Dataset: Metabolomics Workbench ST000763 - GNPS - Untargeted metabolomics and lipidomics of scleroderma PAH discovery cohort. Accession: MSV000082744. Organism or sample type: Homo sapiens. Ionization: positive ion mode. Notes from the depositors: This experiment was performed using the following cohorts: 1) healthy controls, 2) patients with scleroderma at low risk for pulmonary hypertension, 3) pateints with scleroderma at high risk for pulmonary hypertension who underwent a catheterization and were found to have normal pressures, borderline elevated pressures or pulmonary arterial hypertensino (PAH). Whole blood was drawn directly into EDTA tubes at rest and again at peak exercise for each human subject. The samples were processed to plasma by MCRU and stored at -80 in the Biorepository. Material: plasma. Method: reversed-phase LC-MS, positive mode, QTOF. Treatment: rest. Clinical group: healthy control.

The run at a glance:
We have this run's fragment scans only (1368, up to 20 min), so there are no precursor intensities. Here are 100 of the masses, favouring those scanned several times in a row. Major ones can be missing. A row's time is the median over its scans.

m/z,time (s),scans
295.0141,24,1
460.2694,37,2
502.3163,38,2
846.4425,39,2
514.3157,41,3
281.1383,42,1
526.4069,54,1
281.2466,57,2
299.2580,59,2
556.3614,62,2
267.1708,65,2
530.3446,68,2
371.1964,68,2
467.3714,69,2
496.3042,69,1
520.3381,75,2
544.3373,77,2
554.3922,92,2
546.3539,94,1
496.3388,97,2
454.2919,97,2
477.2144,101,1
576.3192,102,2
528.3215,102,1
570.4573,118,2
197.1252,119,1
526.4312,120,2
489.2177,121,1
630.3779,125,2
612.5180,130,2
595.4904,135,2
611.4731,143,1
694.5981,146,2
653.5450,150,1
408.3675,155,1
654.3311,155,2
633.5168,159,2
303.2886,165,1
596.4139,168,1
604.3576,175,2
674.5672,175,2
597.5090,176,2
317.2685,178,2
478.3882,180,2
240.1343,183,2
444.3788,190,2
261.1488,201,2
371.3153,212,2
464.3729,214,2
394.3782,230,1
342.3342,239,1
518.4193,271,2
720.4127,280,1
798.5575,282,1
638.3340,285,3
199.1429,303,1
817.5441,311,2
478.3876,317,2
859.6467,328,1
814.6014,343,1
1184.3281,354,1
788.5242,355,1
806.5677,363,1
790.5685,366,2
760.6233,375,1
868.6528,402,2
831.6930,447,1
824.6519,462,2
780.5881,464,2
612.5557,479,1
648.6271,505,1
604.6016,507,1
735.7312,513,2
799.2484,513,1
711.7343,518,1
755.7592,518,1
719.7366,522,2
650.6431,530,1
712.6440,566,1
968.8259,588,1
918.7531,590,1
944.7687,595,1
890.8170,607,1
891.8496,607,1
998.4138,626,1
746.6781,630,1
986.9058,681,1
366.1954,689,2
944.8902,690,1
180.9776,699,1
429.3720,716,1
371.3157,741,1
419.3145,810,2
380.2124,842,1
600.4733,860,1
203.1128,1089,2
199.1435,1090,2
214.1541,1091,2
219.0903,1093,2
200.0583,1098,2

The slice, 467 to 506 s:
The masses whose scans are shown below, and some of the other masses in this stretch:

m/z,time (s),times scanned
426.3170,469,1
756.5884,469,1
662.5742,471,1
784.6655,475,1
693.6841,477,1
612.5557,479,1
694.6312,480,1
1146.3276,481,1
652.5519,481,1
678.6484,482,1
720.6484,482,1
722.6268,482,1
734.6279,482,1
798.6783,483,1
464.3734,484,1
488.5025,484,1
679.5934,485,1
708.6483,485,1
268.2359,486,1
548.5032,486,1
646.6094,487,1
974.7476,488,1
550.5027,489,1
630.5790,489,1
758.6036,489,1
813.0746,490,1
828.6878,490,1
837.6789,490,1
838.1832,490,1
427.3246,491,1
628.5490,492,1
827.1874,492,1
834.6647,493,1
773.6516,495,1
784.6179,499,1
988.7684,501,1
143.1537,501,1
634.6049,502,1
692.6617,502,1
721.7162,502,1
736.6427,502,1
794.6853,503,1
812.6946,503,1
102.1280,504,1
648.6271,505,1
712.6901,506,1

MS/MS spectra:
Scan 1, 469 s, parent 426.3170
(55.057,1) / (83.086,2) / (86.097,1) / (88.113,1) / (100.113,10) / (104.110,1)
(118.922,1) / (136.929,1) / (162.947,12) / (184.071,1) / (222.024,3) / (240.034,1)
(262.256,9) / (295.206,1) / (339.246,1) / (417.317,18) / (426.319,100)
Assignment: Fragments with one fitting formula: 86.097 C5H12N+, 83.086 C6H11+.

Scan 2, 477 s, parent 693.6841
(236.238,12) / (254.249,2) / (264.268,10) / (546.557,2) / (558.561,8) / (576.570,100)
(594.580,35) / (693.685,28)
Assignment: Candidate ion formulas, none certain: C44H89N2O3+ 0.64. If right, neutral C44H88N2O3, [M+H]+. Assuming C44H89N2O3+: fragments: 594.580 C38H76NO3+, 576.570 C38H74NO2+, 264.268 C18H34N+, 236.238 C16H30N+.

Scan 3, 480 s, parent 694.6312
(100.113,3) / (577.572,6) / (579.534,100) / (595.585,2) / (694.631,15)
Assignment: Best ion formula, uncertain: C43H84NO5+. (p = 0.70).
Assigned peaks: m/z 577.572 C42H73+; m/z 579.534 C37H71O4+ (loss of C6H13NO); m/z 694.631 C43H84NO5+ (precursor)

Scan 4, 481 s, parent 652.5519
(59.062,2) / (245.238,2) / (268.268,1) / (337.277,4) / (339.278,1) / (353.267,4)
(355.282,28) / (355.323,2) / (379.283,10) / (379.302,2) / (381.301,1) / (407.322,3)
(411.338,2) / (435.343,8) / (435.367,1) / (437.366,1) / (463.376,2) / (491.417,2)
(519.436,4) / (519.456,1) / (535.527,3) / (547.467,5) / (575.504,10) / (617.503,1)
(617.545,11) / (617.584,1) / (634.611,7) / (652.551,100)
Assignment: Best ion formula, uncertain: C39H74NO6+.

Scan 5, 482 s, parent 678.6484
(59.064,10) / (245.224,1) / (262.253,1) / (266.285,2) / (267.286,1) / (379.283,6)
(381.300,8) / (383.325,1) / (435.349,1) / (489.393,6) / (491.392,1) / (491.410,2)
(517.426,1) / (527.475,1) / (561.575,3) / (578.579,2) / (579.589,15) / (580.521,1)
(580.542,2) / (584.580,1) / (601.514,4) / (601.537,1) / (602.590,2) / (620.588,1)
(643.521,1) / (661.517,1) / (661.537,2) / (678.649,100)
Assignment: Likely inorganic or metal-containing ion. A better scan would help confirm this. (p = 0.78)

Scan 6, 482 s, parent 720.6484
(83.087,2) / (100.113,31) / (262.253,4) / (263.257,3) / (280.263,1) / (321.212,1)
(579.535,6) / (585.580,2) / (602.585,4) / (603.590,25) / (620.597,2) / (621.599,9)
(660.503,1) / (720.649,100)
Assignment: C45H86NO5+; most likely C45H85NO5 as [M+H]+. No structure assigned. (p = 0.70).
Assigned peaks: m/z 262.253 C18H32N+; m/z 579.535 C37H71O4+ (loss of C8H15NO); m/z 585.580 C37H77O4+ (loss of C8H9NO); m/z 602.585 C40H76NO2+ (loss of C5H10O3); m/z 603.590 C44H75+; m/z 620.597 C40H78NO3+ (loss of C5H8O2); m/z 621.599 C44H77O+; m/z 720.649 C45H86NO5+ (precursor)
Chance of each structure for C45H85NO5 [M+H]+: CCCCCCCCC=CCCCCCCCC(=O)OCC(COCCN(CC)CC)OC(=O)CCCCCCCC=CCCCCCCCC: 25%; not listed: 75%

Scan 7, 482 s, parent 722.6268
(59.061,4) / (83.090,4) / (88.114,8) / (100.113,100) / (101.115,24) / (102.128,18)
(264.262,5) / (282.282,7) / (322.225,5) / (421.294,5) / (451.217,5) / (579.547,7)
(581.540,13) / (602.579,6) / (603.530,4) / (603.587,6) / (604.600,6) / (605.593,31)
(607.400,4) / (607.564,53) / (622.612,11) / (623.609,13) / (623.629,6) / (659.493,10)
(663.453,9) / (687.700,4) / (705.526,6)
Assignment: Fragments with one fitting formula: 102.128 C6H16N+, 100.113 C6H14N+.

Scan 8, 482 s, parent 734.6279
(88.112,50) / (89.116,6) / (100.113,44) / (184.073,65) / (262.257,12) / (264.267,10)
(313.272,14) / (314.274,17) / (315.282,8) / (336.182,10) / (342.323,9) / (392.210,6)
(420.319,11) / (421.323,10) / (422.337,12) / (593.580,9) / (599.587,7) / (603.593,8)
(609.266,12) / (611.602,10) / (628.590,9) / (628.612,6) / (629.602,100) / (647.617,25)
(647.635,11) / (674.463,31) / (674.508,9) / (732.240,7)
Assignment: Fragments with one fitting formula: 100.113 C6H14N+, 88.112 C5H14N+.

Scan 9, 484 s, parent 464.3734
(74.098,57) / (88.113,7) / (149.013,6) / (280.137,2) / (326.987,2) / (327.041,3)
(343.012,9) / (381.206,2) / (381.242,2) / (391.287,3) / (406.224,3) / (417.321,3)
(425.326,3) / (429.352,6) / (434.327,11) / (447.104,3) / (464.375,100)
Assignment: Best ion formula, uncertain: C28H50NO4+. A better scan would help confirm this.

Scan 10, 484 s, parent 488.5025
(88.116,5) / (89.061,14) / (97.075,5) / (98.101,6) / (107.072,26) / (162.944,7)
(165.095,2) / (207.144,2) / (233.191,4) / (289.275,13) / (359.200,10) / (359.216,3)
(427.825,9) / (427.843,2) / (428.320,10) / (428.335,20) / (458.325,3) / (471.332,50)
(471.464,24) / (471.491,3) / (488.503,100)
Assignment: Best ion formula, uncertain: C30H66NO3+.

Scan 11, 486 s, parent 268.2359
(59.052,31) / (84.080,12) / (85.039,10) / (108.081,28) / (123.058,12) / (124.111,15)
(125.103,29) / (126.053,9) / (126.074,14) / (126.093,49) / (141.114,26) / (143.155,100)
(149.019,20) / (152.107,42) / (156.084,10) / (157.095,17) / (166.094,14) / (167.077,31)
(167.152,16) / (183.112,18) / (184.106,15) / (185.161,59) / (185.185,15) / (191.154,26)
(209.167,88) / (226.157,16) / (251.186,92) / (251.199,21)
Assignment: Fragments with one fitting formula: 143.155 C8H19N2+, 85.039 C3H5N2O+, 84.080 C5H10N+.

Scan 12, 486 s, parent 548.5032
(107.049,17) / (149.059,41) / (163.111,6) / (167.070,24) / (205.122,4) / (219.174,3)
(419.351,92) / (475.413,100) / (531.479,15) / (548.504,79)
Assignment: Likely Irganox 1076, CCCCCCCCCCCCCCCCCCOC(=O)CCc1cc(C(C)(C)C)c(O)c(C(C)(C)C)c1 or a close isomer (C35H62O3, [M+NH4]+). (p = 0.87).
Assigned peaks: m/z 107.049 C7H7O+; m/z 149.059 C9H9O2+; m/z 163.111 C11H15O+; m/z 167.070 C9H11O3+; m/z 419.351 C27H47O3+ (loss of C8H19N); m/z 475.413 C31H55O3+ (loss of C4H11N); m/z 531.479 C35H63O3+ (loss of NH3); m/z 548.504 C35H66NO3+ (precursor)
Chance of each structure for C35H62O3 [M+NH4]+: Irganox 1076, CCCCCCCCCCCCCCCCCCOC(=O)CCc1cc(C(C)(C)C)c(O)c(C(C)(C)C)c1: 39%; octadecyl 3-(2,3-ditert-butyl-4-hydroxyphenyl)propanoate, CCCCCCCCCCCCCCCCCCOC(=O)CCc1ccc(O)c(C(C)(C)C)c1C(C)(C)C: 3%; not listed: 58%

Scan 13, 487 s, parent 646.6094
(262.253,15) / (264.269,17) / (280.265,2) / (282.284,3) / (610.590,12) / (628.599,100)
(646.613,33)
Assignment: Composition C42H80NO3+; not identified further.

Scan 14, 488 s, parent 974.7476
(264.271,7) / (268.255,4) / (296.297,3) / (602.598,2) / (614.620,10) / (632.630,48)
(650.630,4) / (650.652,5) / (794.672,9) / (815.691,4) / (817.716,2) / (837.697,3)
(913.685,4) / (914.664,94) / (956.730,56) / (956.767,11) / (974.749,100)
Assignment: Composition C54H104NO13+; not identified further. A better scan would help confirm this.

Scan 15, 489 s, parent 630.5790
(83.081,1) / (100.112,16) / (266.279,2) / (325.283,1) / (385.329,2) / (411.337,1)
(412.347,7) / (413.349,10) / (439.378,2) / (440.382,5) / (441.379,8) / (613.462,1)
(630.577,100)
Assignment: Composition C39H77NNaO3+; not identified further. This ion alone may not settle the call.

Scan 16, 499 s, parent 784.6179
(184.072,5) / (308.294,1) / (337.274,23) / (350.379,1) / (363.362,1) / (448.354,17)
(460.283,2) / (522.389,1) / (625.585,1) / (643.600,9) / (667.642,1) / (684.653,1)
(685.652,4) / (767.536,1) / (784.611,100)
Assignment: Mass differences fit C2H8NO4P to 643.600. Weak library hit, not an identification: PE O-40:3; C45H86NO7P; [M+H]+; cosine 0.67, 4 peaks.

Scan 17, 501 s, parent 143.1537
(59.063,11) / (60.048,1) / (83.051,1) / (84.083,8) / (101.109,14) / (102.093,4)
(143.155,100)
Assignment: Best ion formula, uncertain: C8H19N2+. This ion alone may not settle the call.

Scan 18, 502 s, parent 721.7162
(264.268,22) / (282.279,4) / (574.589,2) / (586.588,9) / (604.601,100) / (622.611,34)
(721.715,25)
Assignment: Candidate ion formulas, none certain: C46H93N2O3+ 0.40.

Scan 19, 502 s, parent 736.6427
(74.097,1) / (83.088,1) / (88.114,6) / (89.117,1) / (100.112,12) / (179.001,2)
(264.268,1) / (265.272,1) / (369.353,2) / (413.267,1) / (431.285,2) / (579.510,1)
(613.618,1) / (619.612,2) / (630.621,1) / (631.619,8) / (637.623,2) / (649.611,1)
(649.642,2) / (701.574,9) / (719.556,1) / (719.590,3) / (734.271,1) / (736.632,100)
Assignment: Fragments with one fitting formula: 100.112 C6H14N+, 74.097 C4H12N+.

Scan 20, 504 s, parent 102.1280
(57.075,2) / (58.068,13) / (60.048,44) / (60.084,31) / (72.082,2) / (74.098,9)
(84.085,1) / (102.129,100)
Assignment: Best ion formula, uncertain: C6H16N+.

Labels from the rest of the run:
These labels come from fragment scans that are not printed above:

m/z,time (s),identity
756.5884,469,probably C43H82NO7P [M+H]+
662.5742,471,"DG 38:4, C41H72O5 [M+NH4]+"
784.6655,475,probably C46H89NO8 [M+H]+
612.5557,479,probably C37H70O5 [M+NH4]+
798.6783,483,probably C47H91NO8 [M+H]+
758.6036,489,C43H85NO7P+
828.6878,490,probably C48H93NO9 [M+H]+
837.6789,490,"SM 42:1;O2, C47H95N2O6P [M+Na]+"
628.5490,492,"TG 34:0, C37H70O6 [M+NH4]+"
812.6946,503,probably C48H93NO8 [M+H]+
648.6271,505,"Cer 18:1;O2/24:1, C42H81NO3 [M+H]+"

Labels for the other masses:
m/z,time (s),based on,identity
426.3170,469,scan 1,unknown
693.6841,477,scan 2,unknown
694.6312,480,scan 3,tentatively C43H84NO5+
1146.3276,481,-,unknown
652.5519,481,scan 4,tentatively C39H74NO6+
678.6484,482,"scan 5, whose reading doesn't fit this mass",unknown
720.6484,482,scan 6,probably C45H85NO5 [M+H]+
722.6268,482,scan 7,unknown
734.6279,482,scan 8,unknown
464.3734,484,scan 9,tentatively C28H50NO4+
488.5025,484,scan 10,tentatively C30H66NO3+
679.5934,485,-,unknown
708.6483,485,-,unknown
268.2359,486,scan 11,unknown
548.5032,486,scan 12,"likely Irganox 1076 or an isomer, C35H62O3 [M+NH4]+, usually a lab contaminant"
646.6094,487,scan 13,probably C42H80NO3+
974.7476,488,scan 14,probably C54H104NO13+
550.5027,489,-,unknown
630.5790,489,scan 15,probably C39H77NNaO3+
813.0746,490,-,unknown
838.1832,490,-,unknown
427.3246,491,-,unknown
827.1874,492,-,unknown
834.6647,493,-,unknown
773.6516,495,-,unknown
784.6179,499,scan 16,unknown
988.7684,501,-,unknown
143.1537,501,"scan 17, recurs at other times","tentatively C8H19N2+ (perhaps background, or a peak's tail)"
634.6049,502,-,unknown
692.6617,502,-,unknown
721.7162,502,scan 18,unknown
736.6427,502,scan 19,unknown
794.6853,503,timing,probably [M+H-H2O]+ of the molecule that gives 812.6946 (C48H93NO8)
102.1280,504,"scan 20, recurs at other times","tentatively C6H16N+ (perhaps background, or a peak's tail)"
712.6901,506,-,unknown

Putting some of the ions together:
- At 503 s, 2 masses probably come from one molecule, C48H93NO8: 812.6946 [M+H]+ and 794.6853 [M+H-H2O]+.